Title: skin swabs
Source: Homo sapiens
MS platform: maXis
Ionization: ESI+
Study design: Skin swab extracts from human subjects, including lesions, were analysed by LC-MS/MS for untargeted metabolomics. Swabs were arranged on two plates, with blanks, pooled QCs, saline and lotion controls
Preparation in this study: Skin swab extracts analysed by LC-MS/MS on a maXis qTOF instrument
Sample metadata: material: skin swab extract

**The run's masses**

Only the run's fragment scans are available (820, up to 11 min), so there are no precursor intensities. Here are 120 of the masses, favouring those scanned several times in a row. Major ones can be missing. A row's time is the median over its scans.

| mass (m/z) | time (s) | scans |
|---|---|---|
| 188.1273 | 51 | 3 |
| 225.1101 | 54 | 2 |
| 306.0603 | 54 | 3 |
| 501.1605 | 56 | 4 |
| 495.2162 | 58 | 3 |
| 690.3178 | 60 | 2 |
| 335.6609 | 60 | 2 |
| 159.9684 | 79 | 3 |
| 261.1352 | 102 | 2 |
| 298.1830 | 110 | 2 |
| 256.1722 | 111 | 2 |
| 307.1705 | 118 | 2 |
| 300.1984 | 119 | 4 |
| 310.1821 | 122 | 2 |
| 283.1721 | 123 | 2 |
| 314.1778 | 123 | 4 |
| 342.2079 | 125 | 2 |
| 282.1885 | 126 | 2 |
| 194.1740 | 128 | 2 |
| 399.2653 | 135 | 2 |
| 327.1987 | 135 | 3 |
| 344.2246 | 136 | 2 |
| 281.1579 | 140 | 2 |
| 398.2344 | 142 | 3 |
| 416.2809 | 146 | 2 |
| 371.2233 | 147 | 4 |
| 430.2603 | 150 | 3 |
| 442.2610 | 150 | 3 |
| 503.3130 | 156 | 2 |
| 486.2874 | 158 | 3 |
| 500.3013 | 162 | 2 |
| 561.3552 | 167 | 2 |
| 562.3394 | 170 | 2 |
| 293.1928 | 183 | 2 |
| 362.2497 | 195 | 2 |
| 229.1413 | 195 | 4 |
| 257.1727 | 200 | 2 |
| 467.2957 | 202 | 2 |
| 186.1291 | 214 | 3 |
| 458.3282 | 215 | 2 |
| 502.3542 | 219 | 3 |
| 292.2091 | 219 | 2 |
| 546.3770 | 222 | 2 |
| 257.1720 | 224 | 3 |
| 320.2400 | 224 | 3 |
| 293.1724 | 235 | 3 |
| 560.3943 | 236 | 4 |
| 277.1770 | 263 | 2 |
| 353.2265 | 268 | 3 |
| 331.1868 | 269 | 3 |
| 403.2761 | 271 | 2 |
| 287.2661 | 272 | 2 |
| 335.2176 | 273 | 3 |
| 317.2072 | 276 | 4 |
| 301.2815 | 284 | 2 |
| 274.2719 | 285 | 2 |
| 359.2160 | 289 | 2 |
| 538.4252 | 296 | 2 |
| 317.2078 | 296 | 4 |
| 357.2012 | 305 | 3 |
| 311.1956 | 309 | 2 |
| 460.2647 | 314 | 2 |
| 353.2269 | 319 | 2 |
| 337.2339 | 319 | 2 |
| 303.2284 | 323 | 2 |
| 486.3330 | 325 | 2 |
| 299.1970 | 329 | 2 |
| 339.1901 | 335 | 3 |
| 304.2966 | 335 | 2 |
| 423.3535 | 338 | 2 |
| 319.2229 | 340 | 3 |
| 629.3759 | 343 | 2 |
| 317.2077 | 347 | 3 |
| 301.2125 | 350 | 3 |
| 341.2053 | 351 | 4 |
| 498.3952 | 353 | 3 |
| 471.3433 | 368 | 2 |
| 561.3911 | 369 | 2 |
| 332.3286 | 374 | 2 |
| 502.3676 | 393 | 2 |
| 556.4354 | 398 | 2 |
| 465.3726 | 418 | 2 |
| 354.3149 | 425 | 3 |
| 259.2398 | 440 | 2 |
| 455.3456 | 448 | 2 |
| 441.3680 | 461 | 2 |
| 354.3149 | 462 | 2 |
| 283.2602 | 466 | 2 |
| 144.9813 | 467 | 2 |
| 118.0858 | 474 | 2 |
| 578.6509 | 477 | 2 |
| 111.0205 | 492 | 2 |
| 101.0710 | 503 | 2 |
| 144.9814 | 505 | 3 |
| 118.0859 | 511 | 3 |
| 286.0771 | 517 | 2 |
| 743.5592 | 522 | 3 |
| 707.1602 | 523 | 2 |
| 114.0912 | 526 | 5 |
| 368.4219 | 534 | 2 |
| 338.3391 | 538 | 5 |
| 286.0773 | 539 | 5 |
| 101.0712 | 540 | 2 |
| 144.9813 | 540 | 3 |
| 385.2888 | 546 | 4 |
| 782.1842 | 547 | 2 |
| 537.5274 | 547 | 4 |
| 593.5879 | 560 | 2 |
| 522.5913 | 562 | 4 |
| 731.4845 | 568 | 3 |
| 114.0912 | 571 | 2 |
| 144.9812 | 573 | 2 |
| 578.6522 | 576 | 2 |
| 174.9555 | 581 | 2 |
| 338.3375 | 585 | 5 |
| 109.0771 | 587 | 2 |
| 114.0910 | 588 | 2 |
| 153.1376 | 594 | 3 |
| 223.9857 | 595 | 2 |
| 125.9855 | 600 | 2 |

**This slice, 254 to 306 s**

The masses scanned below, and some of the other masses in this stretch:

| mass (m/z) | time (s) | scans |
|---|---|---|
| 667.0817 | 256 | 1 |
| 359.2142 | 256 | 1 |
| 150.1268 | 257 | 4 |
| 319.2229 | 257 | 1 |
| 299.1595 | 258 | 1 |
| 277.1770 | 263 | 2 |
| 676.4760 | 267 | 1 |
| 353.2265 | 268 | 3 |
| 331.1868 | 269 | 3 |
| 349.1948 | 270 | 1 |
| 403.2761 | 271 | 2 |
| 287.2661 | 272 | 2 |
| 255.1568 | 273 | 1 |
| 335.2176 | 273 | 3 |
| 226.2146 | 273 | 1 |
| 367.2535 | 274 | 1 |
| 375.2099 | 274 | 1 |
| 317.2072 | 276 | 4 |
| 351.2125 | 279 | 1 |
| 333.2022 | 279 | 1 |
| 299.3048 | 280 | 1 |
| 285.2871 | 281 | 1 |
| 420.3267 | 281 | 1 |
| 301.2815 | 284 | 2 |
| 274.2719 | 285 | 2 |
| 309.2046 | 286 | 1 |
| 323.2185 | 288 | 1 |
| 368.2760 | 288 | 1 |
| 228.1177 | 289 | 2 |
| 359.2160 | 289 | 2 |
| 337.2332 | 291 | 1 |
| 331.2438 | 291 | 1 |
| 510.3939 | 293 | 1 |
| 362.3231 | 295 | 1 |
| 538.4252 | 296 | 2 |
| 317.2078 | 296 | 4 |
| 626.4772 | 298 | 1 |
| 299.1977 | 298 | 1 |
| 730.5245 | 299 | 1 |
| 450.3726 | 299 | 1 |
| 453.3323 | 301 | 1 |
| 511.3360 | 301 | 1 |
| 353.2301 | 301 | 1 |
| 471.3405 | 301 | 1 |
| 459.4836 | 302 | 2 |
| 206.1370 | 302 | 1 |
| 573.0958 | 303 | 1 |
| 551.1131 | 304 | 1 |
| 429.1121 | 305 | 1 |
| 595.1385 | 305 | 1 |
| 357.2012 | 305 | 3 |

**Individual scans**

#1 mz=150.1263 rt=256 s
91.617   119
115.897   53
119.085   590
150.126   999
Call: Best ion formula, uncertain: C10H16N+. This scan alone may not settle the call.
Fragment ions: 119.085: C9H11+ (loss of CH5N); 150.126: C10H16N+ (precursor)

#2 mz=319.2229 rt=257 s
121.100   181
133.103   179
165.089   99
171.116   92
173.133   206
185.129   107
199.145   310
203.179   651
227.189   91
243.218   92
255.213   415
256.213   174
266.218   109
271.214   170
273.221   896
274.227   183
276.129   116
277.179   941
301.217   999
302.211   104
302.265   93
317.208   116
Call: The ion is C20H31O3+. This scan alone may not settle the call.
Fragment ions: 121.100: C9H13+ (loss of C11H18O3); 165.089: C10H13O2+ (loss of C10H18O); 171.116: C13H15+ (loss of C7H16O3); 173.133: C13H17+ (loss of C7H14O3); 203.179: C15H23+ (loss of C5H8O3); 255.213: C19H27+ (loss of CH2O2 + H2O); 273.221: C19H29O+ (loss of CH2O2); 277.179: C17H25O3+ (loss of C3H6); 301.217: C20H29O2+ (loss of H2O)
Chance of each structure for C20H30O3 [M+H]+: Isosteviol, CC12CCC3C(CCC4C(C)(C(=O)O)CCCC34C)(CC1=O)C2: 0.20; Steviol, C=C1CC23CCC4C(C)(C(=O)O)CCCC4(C)C2CCC1(O)C3: 0.03; not listed: 0.77

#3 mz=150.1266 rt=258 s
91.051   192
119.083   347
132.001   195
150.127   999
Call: The ion is C10H16N+. This scan alone may not settle the call.

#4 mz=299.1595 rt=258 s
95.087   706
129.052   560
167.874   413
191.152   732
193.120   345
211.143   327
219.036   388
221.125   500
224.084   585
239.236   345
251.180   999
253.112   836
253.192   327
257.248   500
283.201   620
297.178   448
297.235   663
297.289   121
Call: The ion is C17H24NaO3+. Another ion of the same compound would help confirm this. Much of the strong signal is not assigned to this ion.

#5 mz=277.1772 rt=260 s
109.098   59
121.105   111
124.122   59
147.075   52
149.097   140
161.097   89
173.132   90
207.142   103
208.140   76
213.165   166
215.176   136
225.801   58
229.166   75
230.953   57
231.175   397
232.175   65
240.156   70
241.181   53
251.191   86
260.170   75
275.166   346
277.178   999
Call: The ion is C17H25O3+. This scan alone may not settle the call.

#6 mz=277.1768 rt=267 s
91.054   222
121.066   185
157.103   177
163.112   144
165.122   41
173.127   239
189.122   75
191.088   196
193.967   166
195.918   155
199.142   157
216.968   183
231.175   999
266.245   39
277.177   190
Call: Best ion formula, uncertain: C17H25O3+. This scan alone may not settle the call.
Fragment ions: 91.054: C7H7+ (loss of C10H18O3); 121.066: C8H9O+ (loss of C9H16O2); 163.112: C11H15O+ (loss of C6H10O2); 231.175: C16H23O+ (loss of CH2O2); 277.177: C17H25O3+ (precursor)

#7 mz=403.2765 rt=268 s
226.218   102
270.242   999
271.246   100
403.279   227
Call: Best ion formula, uncertain: C20H39N2O6+.
Fragment ions: 226.218: C14H28NO+ (loss of C6H11NO5); 270.242: C16H32NO2+ (loss of C4H7NO4); 403.279: C20H39N2O6+ (precursor)
Chance of each structure for C20H38N2O6 [M+H]+: CCCCCCCCCCCC(=O)N(CCO)CCN(CC(=O)O)CC(=O)O: 0.43; not listed: 0.57

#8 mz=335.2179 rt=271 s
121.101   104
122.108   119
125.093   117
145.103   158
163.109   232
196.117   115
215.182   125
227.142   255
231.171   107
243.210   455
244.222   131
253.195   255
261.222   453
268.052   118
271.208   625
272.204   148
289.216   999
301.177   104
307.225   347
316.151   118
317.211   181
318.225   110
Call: Ion C20H31O4+, likely [M+H]+ of C20H30O4; structure open. This scan alone may not settle the call.
Fragment ions: 121.101: C9H13+; 243.210: C18H27+ (loss of C2H4O4); 253.195: C19H25+; 261.222: C18H29O+ (loss of C2H2O3); 271.208: C19H27O+ (loss of CH2O2 + H2O); 289.216: C19H29O2+ (loss of CH2O2); 301.177: C19H25O3+; 307.225: C19H31O3+ (loss of CO); 317.211: C20H29O3+ (loss of H2O)
Chance of each structure for C20H30O4 [M+H]+: CC1(C(=O)O)CCCC2(C)C3CCC4CC3(CCC12)CC4C(=O)O: 0.06; C=CC1(C)CC(O)C2(CCC3C(C)(C(=O)O)CCCC3(C)C2=O)C1: 0.04; CC1(C)CCCC2(C)C1CCC1(C=O)C3COC(=O)C3(O)CCC21: 0.04; not listed: 0.86

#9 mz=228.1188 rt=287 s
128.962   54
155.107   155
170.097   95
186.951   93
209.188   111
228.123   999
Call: Best ion formula, uncertain: C9H19NNaO4+. Another ion of the same compound would help confirm this.

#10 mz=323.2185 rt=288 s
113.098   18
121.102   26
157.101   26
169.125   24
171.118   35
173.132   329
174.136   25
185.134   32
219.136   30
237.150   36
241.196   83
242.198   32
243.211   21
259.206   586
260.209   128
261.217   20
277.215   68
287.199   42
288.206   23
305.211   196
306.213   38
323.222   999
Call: Best ion formula, uncertain: C19H31O4+.
Fragment ions: 121.102: C9H13+; 157.101: C12H13+; 171.118: C13H15+; 173.132: C13H17+ (loss of C6H14O4); 219.136: C14H19O2+ (loss of C5H12O2); 237.150: C14H21O3+ (loss of C5H10O); 241.196: C18H25+; 259.206: C18H27O+ (loss of CH2O2 + H2O); 277.215: C18H29O2+ (loss of CH2O2); 287.199: C19H27O2+ (loss of 2 H2O); 305.211: C19H29O3+ (loss of H2O); 323.222: C19H31O4+ (precursor)

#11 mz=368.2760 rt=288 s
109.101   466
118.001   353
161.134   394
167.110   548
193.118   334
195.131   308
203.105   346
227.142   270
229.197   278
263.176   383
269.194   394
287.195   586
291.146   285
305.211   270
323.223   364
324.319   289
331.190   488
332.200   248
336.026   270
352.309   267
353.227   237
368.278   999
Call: Best ion formula, uncertain: C21H38NO4+. This scan alone may not settle the call. Much of the strong signal is not assigned to this ion.

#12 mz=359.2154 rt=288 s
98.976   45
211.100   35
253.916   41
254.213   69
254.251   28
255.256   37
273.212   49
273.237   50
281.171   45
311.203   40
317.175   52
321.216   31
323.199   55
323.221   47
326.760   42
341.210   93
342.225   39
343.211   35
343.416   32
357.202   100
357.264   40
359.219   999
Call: The ion is C20H32NaO4+. Another ion of the same compound would help confirm this.

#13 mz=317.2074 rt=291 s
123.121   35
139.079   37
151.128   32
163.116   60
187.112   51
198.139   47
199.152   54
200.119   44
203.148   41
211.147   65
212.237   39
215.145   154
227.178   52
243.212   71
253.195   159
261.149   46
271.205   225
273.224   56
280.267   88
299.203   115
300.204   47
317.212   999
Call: Ion C20H29O3+, likely [M+H]+ of C20H28O3; structure open. This scan alone may not settle the call.
Fragment ions: 187.112: C13H15O+ (loss of C7H14O2); 211.147: C16H19+ (loss of C4H10O3); 215.145: C15H19O+ (loss of C5H10O2); 227.178: C17H23+ (loss of C3H6O3); 243.212: C18H27+ (loss of C2H2O3); 253.195: C19H25+ (loss of CH2O2 + H2O); 261.149: C16H21O3+ (loss of C4H8); 271.205: C19H27O+ (loss of CH2O2); 299.203: C20H27O2+ (loss of H2O); 317.212: C20H29O3+ (precursor)
Chance of each structure for C20H28O3 [M+H]+: 7-oxo-13-epi-pimara-8,15-dien-18-oic acid, C=CC1(C)CCC2=C(C1)C(=O)CC1C(C)(C(=O)O)CCCC21C: 0.31; not listed: 0.69

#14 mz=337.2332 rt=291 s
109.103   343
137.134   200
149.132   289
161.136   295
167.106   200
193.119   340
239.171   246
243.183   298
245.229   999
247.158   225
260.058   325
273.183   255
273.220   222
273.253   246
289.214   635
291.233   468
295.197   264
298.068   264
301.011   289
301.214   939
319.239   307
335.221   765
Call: The ion is C20H33O4+. This scan alone may not settle the call.

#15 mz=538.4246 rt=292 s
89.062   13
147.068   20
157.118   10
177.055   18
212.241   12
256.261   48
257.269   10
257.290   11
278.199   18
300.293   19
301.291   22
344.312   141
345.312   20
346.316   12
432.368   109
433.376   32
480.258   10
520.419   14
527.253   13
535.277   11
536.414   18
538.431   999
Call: [M+H]+ of C28H59NO8; a weak lead is CCCCCCCCCCCCN(CCOCCOCCOCCO)CCOCCOCCOCCO or something close to it. This scan alone may not settle the call.
Fragment ions: 177.055: C10H9O3+; 256.261: C16H34NO+; 344.312: C20H42NO3+ (loss of C8H18O5); 432.368: C24H50NO5+ (loss of C4H10O3); 520.419: C28H58NO7+ (loss of H2O); 538.431: C28H60NO8+ (precursor)

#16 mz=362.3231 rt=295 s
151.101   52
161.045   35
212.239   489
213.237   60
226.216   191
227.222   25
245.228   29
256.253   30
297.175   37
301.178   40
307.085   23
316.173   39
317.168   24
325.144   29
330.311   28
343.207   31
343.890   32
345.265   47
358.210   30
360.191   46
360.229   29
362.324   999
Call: [M+H]+ of C20H43NO4; a weak lead is 2-[2-[2-[2-(dodecylamino)ethoxy]ethoxy]ethoxy]ethanol, CCCCCCCCCCCCNCCOCCOCCOCCO or something close to it. This scan alone may not settle the call.
Fragment ions: 212.239: C14H30N+ (loss of C6H14O4); 245.228: C18H29+; 362.324: C20H44NO4+ (precursor)

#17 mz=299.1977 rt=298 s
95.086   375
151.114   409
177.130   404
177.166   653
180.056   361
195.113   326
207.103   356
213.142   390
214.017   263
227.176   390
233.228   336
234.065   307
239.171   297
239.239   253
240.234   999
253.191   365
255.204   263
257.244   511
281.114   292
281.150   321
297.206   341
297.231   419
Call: Best ion formula, uncertain: C20H27O2+. This scan alone may not settle the call. Much of the strong signal is not assigned to this ion.

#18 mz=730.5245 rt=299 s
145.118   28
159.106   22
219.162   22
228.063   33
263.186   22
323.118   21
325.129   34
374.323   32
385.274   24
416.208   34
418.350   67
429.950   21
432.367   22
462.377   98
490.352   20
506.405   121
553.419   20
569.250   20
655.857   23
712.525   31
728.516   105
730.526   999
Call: Candidate ion formulas, none certain: C40H76NO8S+ 0.16. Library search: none.

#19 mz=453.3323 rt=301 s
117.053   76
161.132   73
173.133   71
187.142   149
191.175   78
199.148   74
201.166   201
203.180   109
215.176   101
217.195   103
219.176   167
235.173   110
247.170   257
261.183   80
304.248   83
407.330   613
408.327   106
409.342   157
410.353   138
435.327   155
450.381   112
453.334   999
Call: The ion is C30H45O3+. This scan alone may not settle the call.
Fragment ions: 117.053: C5H9O3+; 161.132: C12H17+; 173.133: C13H17+; 199.148: C15H19+; 201.166: C15H21+; 203.180: C15H23+; 217.195: C16H25+; 219.176: C15H23O+; 247.170: C16H23O2+; 261.183: C17H25O2+ (loss of C13H20O); 407.330: C29H43O+ (loss of CH2O2); 409.342: C29H45O+ (loss of CO2); 435.327: C30H43O2+ (loss of H2O); 453.334: C30H45O3+ (precursor)

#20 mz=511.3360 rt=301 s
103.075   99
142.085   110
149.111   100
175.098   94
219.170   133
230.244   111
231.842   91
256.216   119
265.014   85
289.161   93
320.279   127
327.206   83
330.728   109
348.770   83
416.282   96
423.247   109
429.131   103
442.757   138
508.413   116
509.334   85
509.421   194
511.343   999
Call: Best ion formula, uncertain: C30H48NaO5+. Another ion of the same compound would help confirm this.

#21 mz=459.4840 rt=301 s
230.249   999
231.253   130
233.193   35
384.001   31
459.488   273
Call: Best ion formula, uncertain: C28H63N2O2+. This scan alone may not settle the call.
Fragment ions: 230.249: C14H32NO+; 459.488: C28H63N2O2+ (precursor)

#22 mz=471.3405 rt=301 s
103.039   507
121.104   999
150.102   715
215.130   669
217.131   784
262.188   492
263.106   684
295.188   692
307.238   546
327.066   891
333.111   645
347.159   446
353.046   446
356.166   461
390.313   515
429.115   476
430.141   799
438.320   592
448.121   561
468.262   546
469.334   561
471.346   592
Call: Best ion formula, uncertain: C30H47O4+. This scan alone may not settle the call. Much of the strong signal is not assigned to this ion.

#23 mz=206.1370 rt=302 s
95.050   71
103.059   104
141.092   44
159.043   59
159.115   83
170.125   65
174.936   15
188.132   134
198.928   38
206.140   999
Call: The ion is C9H20NO4+. This scan alone may not settle the call.

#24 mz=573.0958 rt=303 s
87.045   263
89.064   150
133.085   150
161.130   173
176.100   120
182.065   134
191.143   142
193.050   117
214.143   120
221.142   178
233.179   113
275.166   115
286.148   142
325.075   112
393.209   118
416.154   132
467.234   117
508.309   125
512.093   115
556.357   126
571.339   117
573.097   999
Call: Best ion formula, uncertain: C28H22NaO12+. Another ion of the same compound would help confirm this.

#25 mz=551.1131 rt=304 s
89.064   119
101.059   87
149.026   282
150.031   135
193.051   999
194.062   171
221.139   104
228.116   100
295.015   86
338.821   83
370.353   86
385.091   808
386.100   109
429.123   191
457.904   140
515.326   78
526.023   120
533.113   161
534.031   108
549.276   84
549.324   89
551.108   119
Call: [M+H]+ of C28H22O12; best candidate, uncertain: O=C(O)c1ccc(C(=O)OCCOC(=O)c2ccc(C(=O)OCCOC(=O)c3ccc(C(=O)O)cc3)cc2)cc1. This scan alone may not settle the call.
Fragment ions: 101.059: C5H9O2+; 193.051: C10H9O4+; 385.091: C20H17O8+ (loss of C8H6O4); 533.113: C28H21O11+ (loss of H2O)
Chance of each structure for C28H22O12 [M+H]+: O=C(O)c1ccc(C(=O)OCCOC(=O)c2ccc(C(=O)OCCOC(=O)c3ccc(C(=O)O)cc3)cc2)cc1: 0.61; not listed: 0.39

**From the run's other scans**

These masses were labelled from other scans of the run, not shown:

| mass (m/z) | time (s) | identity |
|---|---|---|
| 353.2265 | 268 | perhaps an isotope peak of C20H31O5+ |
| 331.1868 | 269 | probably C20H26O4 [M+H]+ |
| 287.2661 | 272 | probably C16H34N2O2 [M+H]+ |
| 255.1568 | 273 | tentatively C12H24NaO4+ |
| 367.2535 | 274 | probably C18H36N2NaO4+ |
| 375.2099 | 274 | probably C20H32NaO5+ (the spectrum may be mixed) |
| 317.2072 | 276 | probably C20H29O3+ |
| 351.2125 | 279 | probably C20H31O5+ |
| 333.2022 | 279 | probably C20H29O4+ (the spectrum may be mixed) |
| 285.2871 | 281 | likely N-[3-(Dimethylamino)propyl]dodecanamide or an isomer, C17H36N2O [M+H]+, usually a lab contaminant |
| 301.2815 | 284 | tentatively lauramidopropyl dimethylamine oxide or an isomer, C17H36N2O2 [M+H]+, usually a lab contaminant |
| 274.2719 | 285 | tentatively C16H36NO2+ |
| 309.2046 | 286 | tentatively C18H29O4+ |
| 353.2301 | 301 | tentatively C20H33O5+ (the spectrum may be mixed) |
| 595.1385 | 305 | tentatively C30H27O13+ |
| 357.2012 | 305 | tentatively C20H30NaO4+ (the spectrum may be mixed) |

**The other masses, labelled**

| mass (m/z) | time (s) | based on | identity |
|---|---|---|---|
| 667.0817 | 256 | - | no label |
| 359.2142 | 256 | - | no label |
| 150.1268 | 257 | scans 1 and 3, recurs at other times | tentatively C10H16N+ (perhaps background, or a peak's tail) |
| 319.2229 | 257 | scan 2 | probably C20H31O3+ |
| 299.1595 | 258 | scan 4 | probably C17H24NaO3+ (the spectrum may be mixed) |
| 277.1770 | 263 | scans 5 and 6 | probably C17H25O3+ |
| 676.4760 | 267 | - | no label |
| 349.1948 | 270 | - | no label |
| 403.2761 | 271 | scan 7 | tentatively C20H39N2O6+ |
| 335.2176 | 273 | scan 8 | probably C20H30O4 [M+H]+ |
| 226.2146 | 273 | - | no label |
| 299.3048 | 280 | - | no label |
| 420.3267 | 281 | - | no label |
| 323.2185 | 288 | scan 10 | tentatively C19H31O4+ |
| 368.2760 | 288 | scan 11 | tentatively C21H38NO4+ (the spectrum may be mixed) |
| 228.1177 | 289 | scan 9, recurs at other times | tentatively C9H19NNaO4+ (perhaps background, or a peak's tail) |
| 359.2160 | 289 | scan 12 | probably C20H32NaO4+ |
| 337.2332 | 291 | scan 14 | probably C20H33O4+ |
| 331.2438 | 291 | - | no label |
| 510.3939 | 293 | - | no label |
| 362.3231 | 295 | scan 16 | tentatively 2-[2-[2-[2-(dodecylamino)ethoxy]ethoxy]ethoxy]ethanol or an isomer, C20H43NO4 [M+H]+, usually a lab contaminant |
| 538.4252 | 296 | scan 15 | tentatively CCCCCCCCCCCCN(CCOCCOCCOCCO)CCOCCOCCOCCO or an isomer, C28H59NO8 [M+H]+, usually a lab contaminant |
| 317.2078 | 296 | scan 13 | probably C20H28O3 [M+H]+ |
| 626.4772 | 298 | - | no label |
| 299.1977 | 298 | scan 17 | tentatively C20H27O2+ (the spectrum may be mixed) |
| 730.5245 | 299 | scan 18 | no label |
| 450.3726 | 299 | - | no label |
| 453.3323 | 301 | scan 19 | probably C30H45O3+ |
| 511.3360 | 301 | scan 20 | tentatively C30H48NaO5+ |
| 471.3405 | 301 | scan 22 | tentatively C30H47O4+ (the spectrum may be mixed) |
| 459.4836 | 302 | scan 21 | tentatively C28H63N2O2+ |
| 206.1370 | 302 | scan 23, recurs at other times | probably C9H20NO4+ (perhaps background, or a peak's tail) |
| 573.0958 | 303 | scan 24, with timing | probably [M+Na]+ of the molecule that gives 551.1131 (C28H22O12), usually a lab contaminant |
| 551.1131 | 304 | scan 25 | tentatively O=C(O)c1ccc(C(=O)OCCOC(=O)c2ccc(C(=O)OCCOC(=O)c3ccc(C(=O)O)cc3)cc2)cc1, C28H22O12 [M+H]+, usually a lab contaminant |
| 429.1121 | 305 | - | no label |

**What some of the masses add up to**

- At 304 s, 2 masses probably come from one molecule, tentatively O=C(O)c1ccc(C(=O)OCCOC(=O)c2ccc(C(=O)OCCOC(=O)c3ccc(C(=O)O)cc3)cc2)cc1 (C28H22O12), usually a lab contaminant: 551.1131 [M+H]+ and 573.0958 [M+Na]+.